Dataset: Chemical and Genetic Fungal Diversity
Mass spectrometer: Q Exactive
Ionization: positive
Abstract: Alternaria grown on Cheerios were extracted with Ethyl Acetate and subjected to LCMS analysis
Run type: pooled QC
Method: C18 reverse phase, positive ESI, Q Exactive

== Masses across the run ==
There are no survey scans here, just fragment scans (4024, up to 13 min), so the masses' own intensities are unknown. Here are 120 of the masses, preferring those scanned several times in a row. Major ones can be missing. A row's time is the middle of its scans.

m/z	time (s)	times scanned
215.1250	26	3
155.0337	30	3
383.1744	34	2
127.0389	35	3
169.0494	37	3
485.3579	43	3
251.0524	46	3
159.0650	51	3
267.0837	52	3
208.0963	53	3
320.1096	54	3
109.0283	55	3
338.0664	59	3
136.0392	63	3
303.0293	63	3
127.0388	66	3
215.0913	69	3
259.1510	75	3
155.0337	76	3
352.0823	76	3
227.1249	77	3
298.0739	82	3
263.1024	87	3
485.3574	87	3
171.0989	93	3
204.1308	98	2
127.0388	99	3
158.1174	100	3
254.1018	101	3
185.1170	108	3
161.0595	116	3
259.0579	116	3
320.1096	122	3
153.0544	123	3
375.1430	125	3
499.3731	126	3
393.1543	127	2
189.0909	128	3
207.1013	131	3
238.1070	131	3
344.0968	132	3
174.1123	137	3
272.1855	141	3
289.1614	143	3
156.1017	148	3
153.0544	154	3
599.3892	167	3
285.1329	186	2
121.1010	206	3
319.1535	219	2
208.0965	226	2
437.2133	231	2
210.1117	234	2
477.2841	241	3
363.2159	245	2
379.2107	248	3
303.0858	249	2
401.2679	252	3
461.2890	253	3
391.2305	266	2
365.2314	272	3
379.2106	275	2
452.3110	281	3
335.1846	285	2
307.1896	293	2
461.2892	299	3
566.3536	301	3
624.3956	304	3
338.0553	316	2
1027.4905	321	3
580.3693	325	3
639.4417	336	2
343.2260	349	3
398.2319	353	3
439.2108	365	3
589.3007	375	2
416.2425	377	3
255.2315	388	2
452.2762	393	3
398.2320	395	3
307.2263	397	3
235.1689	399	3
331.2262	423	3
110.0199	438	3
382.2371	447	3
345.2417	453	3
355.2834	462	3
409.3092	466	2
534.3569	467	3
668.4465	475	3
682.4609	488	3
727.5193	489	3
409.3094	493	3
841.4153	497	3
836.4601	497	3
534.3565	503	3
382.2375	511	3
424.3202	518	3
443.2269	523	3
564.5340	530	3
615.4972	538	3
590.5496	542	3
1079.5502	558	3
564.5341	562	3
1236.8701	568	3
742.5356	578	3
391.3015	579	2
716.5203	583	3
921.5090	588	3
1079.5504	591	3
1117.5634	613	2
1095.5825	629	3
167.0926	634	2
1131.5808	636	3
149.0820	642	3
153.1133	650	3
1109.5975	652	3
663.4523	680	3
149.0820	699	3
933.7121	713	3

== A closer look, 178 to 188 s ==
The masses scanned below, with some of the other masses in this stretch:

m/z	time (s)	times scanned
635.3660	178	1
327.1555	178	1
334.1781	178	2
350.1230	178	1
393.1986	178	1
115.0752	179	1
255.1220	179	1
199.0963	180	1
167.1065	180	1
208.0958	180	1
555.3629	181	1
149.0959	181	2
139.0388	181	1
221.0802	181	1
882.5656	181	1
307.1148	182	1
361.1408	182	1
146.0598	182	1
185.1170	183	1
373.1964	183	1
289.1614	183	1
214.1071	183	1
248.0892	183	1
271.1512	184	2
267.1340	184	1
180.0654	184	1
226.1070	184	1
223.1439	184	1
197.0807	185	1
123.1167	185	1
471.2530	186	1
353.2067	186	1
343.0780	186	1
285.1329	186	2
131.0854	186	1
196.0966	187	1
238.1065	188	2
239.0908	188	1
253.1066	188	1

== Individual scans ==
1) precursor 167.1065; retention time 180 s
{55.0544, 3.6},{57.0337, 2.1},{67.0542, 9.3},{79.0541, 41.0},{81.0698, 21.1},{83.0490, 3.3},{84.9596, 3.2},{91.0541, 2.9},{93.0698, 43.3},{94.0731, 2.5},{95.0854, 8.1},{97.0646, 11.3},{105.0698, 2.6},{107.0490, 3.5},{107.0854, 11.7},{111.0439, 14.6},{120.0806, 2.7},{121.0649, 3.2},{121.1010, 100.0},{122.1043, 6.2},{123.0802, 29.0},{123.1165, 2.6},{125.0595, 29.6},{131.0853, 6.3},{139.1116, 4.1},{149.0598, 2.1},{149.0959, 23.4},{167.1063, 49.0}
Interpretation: Composition C10H15O2+; not identified further.
Peaks:
  67.0542 C5H7+ (loss of C5H8O2)
  79.0541 C6H7+ (loss of C4H8O2)
  81.0698 C6H9+ (loss of C4H6O2)
  93.0698 C7H9+ (loss of C3H6O2)
  95.0854 C7H11+ (loss of C3H4O2)
  97.0646 C6H9O+ (loss of C4H6O)
  107.0854 C8H11+ (loss of C2H4O2)
  111.0439 C6H7O2+ (loss of C4H8)
  121.1010 C9H13+ (loss of CH2O2)
  123.0802 C8H11O+ (loss of C2H4O)
  125.0595 C7H9O2+ (loss of C3H6)
  131.0853 C10H11+ (loss of 2 H2O)
  139.1116 C9H15O+ (loss of CO)
  149.0959 C10H13O+ (loss of H2O)
  167.1063 precursor

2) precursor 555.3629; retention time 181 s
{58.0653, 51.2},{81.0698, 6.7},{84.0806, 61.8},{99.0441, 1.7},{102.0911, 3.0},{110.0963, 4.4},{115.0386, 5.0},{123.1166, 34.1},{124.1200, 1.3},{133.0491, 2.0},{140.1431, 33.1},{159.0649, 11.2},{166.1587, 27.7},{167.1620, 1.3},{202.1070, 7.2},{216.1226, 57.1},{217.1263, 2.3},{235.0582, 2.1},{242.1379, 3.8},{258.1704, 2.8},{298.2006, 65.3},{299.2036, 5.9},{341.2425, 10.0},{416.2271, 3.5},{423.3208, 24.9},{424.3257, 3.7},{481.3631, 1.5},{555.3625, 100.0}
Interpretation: C29H51N2O8+; most likely C29H50N2O8 as [M+H]+. No structure assigned.
Peaks:
  58.0653 C3H8N+
  81.0698 C6H9+
  84.0806 C5H10N+
  102.0911 C5H12NO+
  110.0963 C7H12N+
  115.0386 C5H7O3+
  123.1166 C9H15+
  140.1431 C9H18N+
  159.0649 C7H11O4+
  166.1587 C11H20N+
  202.1070 C9H16NO4+
  216.1226 C10H18NO4+
  242.1379 C12H20NO4+
  258.1704 C13H24NO4+
  298.2006 C16H28NO4+
  341.2425 C18H33N2O4+
  416.2271 C20H34NO8+ (loss of C9H17N)
  423.3208 C24H43N2O4+ (loss of C5H8O4)
  555.3625 precursor

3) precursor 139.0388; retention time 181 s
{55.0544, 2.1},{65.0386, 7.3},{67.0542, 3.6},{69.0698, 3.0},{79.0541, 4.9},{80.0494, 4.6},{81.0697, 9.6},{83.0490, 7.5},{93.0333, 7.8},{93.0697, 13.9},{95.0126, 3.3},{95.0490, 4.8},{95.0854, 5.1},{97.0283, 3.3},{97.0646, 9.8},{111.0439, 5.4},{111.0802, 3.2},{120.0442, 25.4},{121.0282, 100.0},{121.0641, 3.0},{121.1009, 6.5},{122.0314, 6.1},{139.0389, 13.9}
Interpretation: C7H7O3+; most likely C7H6O3 as [M+H]+. No structure assigned.
Peaks:
  65.0386 C5H5+ (loss of C2H2O3)
  83.0490 C5H7O+ (loss of C2O2)
  93.0333 C6H5O+ (loss of CH2O2)
  95.0490 C6H7O+ (loss of CO2)
  111.0439 C6H7O2+ (loss of CO)
  121.0282 C7H5O2+ (loss of H2O)
  139.0389 precursor
Possible structures for C7H6O3 [M+H]+ (probability):
  3-(furan-2-yl)prop-2-enoic acid, O=C(O)C=Cc1ccco1: 7%
  5-(2-oxopropylidene)furan-2-one, CC(=O)C=C1C=CC(=O)O1: 5%
  something else: 88%

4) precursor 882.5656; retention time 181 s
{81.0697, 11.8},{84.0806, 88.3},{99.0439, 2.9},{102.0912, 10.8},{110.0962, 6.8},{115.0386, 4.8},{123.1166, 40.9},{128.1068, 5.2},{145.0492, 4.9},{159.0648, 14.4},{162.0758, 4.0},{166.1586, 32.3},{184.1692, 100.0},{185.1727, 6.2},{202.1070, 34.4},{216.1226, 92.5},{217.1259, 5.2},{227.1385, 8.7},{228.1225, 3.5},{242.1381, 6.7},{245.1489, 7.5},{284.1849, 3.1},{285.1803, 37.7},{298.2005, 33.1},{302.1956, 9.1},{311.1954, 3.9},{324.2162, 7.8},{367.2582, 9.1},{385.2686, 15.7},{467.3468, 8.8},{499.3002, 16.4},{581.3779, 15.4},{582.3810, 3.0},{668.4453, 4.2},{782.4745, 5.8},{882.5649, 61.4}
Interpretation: Small ions: 166.1586 C11H20N+, 128.1068 C7H14NO+, 123.1166 C9H15+, 110.0962 C7H12N+, 102.0912 C5H12NO+, 84.0806 C5H10N+, 81.0697 C6H9+. Often a marker: 84.0806 (lysine or pipecolate immonium); isomers are possible.

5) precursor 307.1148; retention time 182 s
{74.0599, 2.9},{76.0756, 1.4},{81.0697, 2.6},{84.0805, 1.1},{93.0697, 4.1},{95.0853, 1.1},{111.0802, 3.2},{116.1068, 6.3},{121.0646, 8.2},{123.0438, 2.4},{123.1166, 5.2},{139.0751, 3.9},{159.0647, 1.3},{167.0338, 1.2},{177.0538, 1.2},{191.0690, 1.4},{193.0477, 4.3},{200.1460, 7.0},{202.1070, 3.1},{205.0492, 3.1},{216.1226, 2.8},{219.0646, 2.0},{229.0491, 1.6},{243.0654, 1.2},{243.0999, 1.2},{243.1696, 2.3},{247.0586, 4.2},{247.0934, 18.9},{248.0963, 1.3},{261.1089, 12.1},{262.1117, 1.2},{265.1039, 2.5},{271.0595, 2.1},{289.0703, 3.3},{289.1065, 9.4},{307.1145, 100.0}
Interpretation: Ion formula probably C14H20NaO6+.
Peaks:
  81.0697 C6H9+
  93.0697 C7H9+
  95.0853 C7H11+
  111.0802 C7H11O+ (loss of C7H9NaO5)
  121.0646 C8H9O+ (loss of C6H11NaO5)
  123.0438 C7H7O2+ (loss of C7H13NaO4)
  123.1166 C9H15+ (loss of C5H5NaO6)
  139.0751 C8H11O2+ (loss of C6H9NaO4)
  159.0647 C7H11O4+ (loss of C7H9NaO2)
  167.0338 C8H7O4+ (loss of C6H13NaO2)
  177.0538 C10H9O3+
  191.0690 C11H11O3+
  193.0477 C8H10NaO4+ (loss of C6H10O2)
  205.0492 C11H9O4+
  219.0646 C12H11O4+
  247.0934 C12H16NaO4+ (loss of C2H4O2)
  261.1089 C13H18NaO4+ (loss of CH2O2)
  265.1039 C12H18NaO5+ (loss of C2H2O)
  307.1145 precursor

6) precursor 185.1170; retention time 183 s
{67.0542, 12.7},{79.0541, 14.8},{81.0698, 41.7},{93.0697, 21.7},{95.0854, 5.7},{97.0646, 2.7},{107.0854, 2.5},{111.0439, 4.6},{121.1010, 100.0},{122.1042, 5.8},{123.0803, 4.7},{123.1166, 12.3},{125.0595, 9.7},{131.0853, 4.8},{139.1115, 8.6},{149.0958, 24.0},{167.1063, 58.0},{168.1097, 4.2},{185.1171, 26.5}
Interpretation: Composition C10H17O3+; not identified further.
Peaks:
  67.0542 C5H7+ (loss of C5H10O3)
  79.0541 C6H7+ (loss of C4H10O3)
  81.0698 C6H9+ (loss of C4H8O3)
  93.0697 C7H9+ (loss of C3H8O3)
  95.0854 C7H11+ (loss of C3H6O3)
  111.0439 C6H7O2+ (loss of C4H10O)
  121.1010 C9H13+ (loss of CH2O2 + H2O)
  123.0803 C8H11O+ (loss of C2H6O2)
  123.1166 C9H15+ (loss of CH2O3)
  125.0595 C7H9O2+ (loss of C3H8O)
  131.0853 C10H11+ (loss of 3 H2O)
  139.1115 C9H15O+ (loss of CH2O2)
  149.0958 C10H13O+ (loss of 2 H2O)
  167.1063 C10H15O2+ (loss of H2O)
  185.1171 precursor

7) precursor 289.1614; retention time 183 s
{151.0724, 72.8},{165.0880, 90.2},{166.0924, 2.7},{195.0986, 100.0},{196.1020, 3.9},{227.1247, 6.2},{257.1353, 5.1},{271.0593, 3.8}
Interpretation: [M+H]+ of C10H20N6O4; best candidate, uncertain: COCN(CO)c1nc(N)nc(N(COC)COC)n1.
Peaks:
  195.0986 C7H11N6O+
  227.1247 C8H15N6O2+ (loss of C2H6O2)
  257.1353 C9H17N6O3+ (loss of CH4O)
Possible structures for C10H20N6O4 [M+H]+ (probability):
  COCN(CO)c1nc(N)nc(N(COC)COC)n1: 50%
  COCNc1nc(NCOC)nc(N(CO)COC)n1: 13%
  something else: 37%

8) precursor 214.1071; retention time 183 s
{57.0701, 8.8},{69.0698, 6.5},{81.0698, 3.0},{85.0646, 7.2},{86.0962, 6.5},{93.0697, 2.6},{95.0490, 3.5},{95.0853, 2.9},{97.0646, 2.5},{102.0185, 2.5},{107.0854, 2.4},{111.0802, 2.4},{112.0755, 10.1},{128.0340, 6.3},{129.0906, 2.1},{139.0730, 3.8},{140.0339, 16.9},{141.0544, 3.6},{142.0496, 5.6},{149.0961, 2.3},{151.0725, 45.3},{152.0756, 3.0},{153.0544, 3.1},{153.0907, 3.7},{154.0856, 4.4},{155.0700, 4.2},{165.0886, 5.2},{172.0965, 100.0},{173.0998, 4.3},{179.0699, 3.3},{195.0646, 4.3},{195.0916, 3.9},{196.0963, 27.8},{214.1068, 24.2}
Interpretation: C10H16NO4+; most likely C10H15NO4 as [M+H]+. No structure assigned.
Peaks:
  57.0701 C4H9+ (loss of C6H7NO4)
  69.0698 C5H9+ (loss of C5H7NO4)
  85.0646 C5H9O+ (loss of C5H7NO3)
  86.0962 C5H12N+ (loss of C5H4O4)
  112.0755 C6H10NO+ (loss of C4H6O3)
  128.0340 C5H6NO3+ (loss of C5H10O)
  140.0339 C6H6NO3+ (loss of C4H10O)
  142.0496 C6H8NO3+ (loss of C4H8O)
  154.0856 C8H12NO2+ (loss of C2H4O2)
  155.0700 C8H11O3+ (loss of C2H5NO)
  172.0965 C8H14NO3+ (loss of C2H2O)
  196.0963 C10H14NO3+ (loss of H2O)
  214.1068 precursor

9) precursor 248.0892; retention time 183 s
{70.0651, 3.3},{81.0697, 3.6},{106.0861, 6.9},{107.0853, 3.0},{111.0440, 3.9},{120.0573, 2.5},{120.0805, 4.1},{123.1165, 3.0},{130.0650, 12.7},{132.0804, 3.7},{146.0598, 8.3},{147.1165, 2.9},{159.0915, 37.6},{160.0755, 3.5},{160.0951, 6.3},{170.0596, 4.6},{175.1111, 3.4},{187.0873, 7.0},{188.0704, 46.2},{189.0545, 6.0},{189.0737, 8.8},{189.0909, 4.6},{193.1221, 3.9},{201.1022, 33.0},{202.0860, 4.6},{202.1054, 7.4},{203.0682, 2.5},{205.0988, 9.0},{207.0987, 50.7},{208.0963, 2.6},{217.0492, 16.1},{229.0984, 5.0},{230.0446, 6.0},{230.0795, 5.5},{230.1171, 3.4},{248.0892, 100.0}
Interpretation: Ion formula probably C11H15NNaO4+. This scan alone may not settle the call.

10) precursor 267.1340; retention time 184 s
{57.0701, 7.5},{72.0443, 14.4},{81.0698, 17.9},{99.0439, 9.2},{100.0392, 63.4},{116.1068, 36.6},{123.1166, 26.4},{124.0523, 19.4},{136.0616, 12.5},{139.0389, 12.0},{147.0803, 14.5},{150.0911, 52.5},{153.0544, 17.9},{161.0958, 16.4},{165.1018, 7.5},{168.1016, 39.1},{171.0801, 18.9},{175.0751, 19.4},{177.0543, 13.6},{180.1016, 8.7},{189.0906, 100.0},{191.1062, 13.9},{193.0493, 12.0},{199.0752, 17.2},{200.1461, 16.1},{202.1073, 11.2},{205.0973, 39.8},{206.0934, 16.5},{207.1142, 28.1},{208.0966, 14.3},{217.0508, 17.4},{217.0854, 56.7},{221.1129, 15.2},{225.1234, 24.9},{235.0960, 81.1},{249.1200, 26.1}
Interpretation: Ion formula probably C13H19N2O4+. This scan alone may not settle the call.
Peaks:
  57.0701 C4H9+
  72.0443 C3H6NO+ (loss of C10H13NO3)
  81.0698 C6H9+ (loss of C7H10N2O4)
  99.0439 C5H7O2+ (loss of C8H12N2O2)
  100.0392 C4H6NO2+ (loss of C9H13NO2)
  116.1068 C6H14NO+ (loss of C7H5NO3)
  123.1166 C9H15+ (loss of C4H4N2O4)
  124.0523 C7H8O2+•
  139.0389 C7H7O3+ (loss of C6H12N2O)
  147.0803 C10H11O+ (loss of C3H8N2O3)
  150.0911 C9H12NO+ (loss of C4H7NO3)
  153.0544 C8H9O3+ (loss of C5H10N2O)
  161.0958 C11H13O+ (loss of C2H6N2O3)
  165.1018 C9H13N2O+ (loss of C4H6O3)
  168.1016 C9H14NO2+ (loss of C4H5NO2)
  171.0801 C12H11O+
  175.0751 C11H11O2+ (loss of C2H8N2O2)
  177.0543 C10H9O3+ (loss of C3H10N2O)
  180.1016 C10H14NO2+ (loss of C3H5NO2)
  189.0906 C12H13O2+ (loss of CH6N2O2)
  191.1062 C12H15O2+ (loss of CH4N2O2)
  193.0493 C10H9O4+ (loss of C3H10N2)
  202.1073 C9H16NO4+ (loss of C4H3N)
  205.0973 C11H13N2O2+ (loss of C2H6O2)
  206.0934 C12H14O3+•
  208.0966 C11H14NO3+ (loss of C2H5NO)
  225.1234 C11H17N2O3+ (loss of C2H2O)

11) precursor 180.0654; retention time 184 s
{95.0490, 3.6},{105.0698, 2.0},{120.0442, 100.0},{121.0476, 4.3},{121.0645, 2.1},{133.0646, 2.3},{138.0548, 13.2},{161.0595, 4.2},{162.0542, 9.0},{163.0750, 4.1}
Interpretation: [M+H]+ of C9H9NO3; best candidate, uncertain: N-Acetylanthranilic acid, CC(=O)Nc1ccccc1C(=O)O.
Peaks:
  120.0442 C7H6NO+ (loss of C2H4O2)
  138.0548 C7H8NO2+ (loss of C2H2O)
  162.0542 C9H8NO2+ (loss of H2O)
Possible structures for C9H9NO3 [M+H]+ (probability):
  N-Acetylanthranilic acid, CC(=O)Nc1ccccc1C(=O)O: 68%
  4-Acetamidobenzoic acid, CC(=O)Nc1ccc(C(=O)O)cc1: 4%
  something else: 28%

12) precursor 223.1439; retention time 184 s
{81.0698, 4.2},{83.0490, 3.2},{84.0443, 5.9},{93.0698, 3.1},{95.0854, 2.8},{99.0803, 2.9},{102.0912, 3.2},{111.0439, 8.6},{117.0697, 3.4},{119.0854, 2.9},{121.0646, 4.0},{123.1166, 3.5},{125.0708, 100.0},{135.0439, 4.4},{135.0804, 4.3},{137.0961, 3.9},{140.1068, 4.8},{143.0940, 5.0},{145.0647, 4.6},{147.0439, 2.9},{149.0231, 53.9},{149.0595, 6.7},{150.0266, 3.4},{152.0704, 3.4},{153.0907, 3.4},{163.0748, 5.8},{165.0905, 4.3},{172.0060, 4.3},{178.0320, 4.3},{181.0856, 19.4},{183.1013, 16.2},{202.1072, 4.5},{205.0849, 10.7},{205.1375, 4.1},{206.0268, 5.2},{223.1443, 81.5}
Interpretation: Ion formula probably C12H19N2O2+.

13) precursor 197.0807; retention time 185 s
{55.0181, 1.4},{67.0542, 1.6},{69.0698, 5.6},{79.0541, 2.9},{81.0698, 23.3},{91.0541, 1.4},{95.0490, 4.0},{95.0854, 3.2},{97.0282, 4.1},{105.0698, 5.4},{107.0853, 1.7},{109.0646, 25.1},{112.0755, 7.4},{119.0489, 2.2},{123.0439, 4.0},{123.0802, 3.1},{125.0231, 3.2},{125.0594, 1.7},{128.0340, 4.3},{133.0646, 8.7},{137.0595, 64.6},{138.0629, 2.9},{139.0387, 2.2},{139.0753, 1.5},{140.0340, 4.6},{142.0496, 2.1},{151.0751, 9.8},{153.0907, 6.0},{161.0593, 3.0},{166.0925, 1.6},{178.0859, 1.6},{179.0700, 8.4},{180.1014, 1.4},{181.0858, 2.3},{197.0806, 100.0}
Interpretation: Composition C10H13O4+; not identified further. May be an in-source fragment.
Peaks:
  69.0698 C5H9+ (loss of C5H4O4)
  79.0541 C6H7+ (loss of C4H6O4)
  81.0698 C6H9+ (loss of C4H4O4)
  95.0490 C6H7O+ (loss of C4H6O3)
  95.0854 C7H11+ (loss of C3H2O4)
  97.0282 C5H5O2+ (loss of C5H8O2)
  105.0698 C8H9+ (loss of C2H4O4)
  109.0646 C7H9O+ (loss of C3H4O3)
  123.0439 C7H7O2+ (loss of C3H6O2)
  123.0802 C8H11O+ (loss of C2H2O3)
  125.0231 C6H5O3+ (loss of C4H8O)
  133.0646 C9H9O+ (loss of CH2O2 + H2O)
  137.0595 C8H9O2+ (loss of C2H4O2)
  151.0751 C9H11O2+ (loss of CH2O2)
  153.0907 C9H13O2+ (loss of CO2)
  161.0593 C10H9O2+ (loss of 2 H2O)
  179.0700 C10H11O3+ (loss of H2O)
  197.0806 precursor

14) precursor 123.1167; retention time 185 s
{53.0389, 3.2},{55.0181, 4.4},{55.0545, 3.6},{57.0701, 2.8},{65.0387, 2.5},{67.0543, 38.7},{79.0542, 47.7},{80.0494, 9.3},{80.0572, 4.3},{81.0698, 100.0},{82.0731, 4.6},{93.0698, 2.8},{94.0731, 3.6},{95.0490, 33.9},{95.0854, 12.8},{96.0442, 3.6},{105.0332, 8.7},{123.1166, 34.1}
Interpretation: Composition C9H15+; not identified further.
Peaks:
  67.0543 C5H7+ (loss of C4H8)
  79.0542 C6H7+ (loss of C3H8)
  81.0698 C6H9+ (loss of C3H6)
  95.0854 C7H11+ (loss of C2H4)
  123.1166 precursor

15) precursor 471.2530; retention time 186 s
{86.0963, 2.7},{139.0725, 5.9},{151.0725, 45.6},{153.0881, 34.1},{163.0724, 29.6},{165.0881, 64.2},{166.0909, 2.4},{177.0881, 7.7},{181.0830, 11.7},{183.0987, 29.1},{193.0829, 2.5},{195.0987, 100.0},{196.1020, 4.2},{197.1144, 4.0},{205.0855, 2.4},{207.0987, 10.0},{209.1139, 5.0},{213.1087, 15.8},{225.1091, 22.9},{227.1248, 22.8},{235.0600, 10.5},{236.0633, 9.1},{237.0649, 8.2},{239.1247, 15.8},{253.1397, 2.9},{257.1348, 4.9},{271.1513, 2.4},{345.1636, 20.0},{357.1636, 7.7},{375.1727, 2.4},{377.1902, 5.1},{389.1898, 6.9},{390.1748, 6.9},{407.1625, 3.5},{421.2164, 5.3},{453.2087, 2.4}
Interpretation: Unassigned.

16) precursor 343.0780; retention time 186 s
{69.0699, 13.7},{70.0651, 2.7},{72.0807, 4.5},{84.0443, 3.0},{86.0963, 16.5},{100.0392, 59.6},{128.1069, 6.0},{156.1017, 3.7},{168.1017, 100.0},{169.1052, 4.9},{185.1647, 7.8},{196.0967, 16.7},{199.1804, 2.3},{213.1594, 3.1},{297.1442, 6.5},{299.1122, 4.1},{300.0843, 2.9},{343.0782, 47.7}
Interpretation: Small ions: 128.1069 C7H14NO+, 100.0392 C4H6NO2+, 86.0963 C5H12N+, 69.0699 C5H9+. Often a marker: 86.0963 (leucine or isoleucine immonium); isomers are possible.

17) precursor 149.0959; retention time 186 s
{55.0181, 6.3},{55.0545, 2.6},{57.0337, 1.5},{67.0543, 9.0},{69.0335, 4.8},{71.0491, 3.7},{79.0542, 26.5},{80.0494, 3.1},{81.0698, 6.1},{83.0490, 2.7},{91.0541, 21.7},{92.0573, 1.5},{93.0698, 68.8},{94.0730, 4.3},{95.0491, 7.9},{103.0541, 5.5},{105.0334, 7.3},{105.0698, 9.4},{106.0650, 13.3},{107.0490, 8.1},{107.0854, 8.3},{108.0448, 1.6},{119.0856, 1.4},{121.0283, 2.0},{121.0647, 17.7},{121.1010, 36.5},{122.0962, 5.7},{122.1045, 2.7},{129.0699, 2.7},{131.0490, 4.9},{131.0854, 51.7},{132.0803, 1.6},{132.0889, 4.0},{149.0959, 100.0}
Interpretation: Composition C10H13O+; not identified further.
Peaks:
  55.0181 C3H3O+ (loss of C7H10)
  67.0543 C5H7+ (loss of C5H6O)
  69.0335 C4H5O+ (loss of C6H8)
  71.0491 C4H7O+ (loss of C6H6)
  79.0542 C6H7+ (loss of C4H6O)
  81.0698 C6H9+ (loss of C4H4O)
  91.0541 C7H7+ (loss of C3H6O)
  93.0698 C7H9+ (loss of C3H4O)
  95.0491 C6H7O+ (loss of C4H6)
  103.0541 C8H7+ (loss of C2H6O)
  105.0334 C7H5O+ (loss of C3H8)
  105.0698 C8H9+ (loss of C2H4O)
  107.0490 C7H7O+ (loss of C3H6)
  107.0854 C8H11+ (loss of C2H2O)
  121.0647 C8H9O+ (loss of C2H4)
  121.1010 C9H13+ (loss of CO)
  131.0854 C10H11+ (loss of H2O)
  149.0959 precursor

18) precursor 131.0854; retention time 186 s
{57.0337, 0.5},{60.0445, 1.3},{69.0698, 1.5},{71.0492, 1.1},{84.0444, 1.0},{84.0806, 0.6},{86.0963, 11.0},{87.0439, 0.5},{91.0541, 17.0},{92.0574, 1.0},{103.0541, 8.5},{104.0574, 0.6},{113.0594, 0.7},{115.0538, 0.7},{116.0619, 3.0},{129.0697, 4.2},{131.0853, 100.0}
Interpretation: Losses from the precursor: C2H4 to 103.0541. Small ions: 129.0697 C10H9+, 103.0541 C8H7+, 91.0541 C7H7+. Often a marker: 91.0541 (benzyl or tropylium); isomers are possible.

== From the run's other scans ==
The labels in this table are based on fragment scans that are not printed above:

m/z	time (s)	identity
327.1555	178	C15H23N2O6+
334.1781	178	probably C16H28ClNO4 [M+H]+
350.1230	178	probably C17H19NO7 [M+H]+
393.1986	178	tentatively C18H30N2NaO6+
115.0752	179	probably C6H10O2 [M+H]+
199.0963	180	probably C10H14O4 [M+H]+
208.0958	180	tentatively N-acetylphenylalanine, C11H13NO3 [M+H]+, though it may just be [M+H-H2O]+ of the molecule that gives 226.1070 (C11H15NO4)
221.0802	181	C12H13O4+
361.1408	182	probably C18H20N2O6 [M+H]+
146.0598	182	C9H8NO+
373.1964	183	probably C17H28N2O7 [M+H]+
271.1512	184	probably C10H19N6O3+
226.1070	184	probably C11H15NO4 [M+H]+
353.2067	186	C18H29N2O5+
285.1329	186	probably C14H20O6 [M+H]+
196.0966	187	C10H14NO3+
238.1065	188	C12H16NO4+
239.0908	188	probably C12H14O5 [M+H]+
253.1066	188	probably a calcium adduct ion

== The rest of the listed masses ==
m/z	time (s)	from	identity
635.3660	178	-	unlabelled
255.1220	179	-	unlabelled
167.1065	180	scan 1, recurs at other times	C10H15O2+ (perhaps background, or a peak's tail)
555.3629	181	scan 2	probably C29H50N2O8 [M+H]+
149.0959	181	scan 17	C10H13O+
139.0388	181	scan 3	probably C7H6O3 [M+H]+
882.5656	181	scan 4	unlabelled
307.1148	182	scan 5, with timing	probably [M+Na]+ of the molecule that gives 285.1329 (C14H20O6)
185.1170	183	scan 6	C10H17O3+
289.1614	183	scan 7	tentatively COCN(CO)c1nc(N)nc(N(COC)COC)n1, C10H20N6O4 [M+H]+, usually a lab contaminant
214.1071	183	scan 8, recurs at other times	probably C10H15NO4 [M+H]+ (perhaps background, or a peak's tail)
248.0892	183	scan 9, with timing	probably [M+Na]+ of the molecule that gives 226.1070 (C11H15NO4)
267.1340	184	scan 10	tentatively C13H19N2O4+
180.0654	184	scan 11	tentatively N-Acetylanthranilic acid, C9H9NO3 [M+H]+
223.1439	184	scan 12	tentatively C12H19N2O2+
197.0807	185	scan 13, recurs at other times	C10H13O4+ (perhaps background, or a peak's tail)
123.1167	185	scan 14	C9H15+
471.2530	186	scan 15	unlabelled
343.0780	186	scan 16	unlabelled
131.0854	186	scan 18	unlabelled

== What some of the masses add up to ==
- At 184 s, 2 masses probably come from one molecule, C11H15NO4: 226.1070 [M+H]+ and 248.0892 [M+Na]+.
- At 186 s, 2 masses probably come from one molecule, C14H20O6: 285.1329 [M+H]+ and 307.1148 [M+Na]+.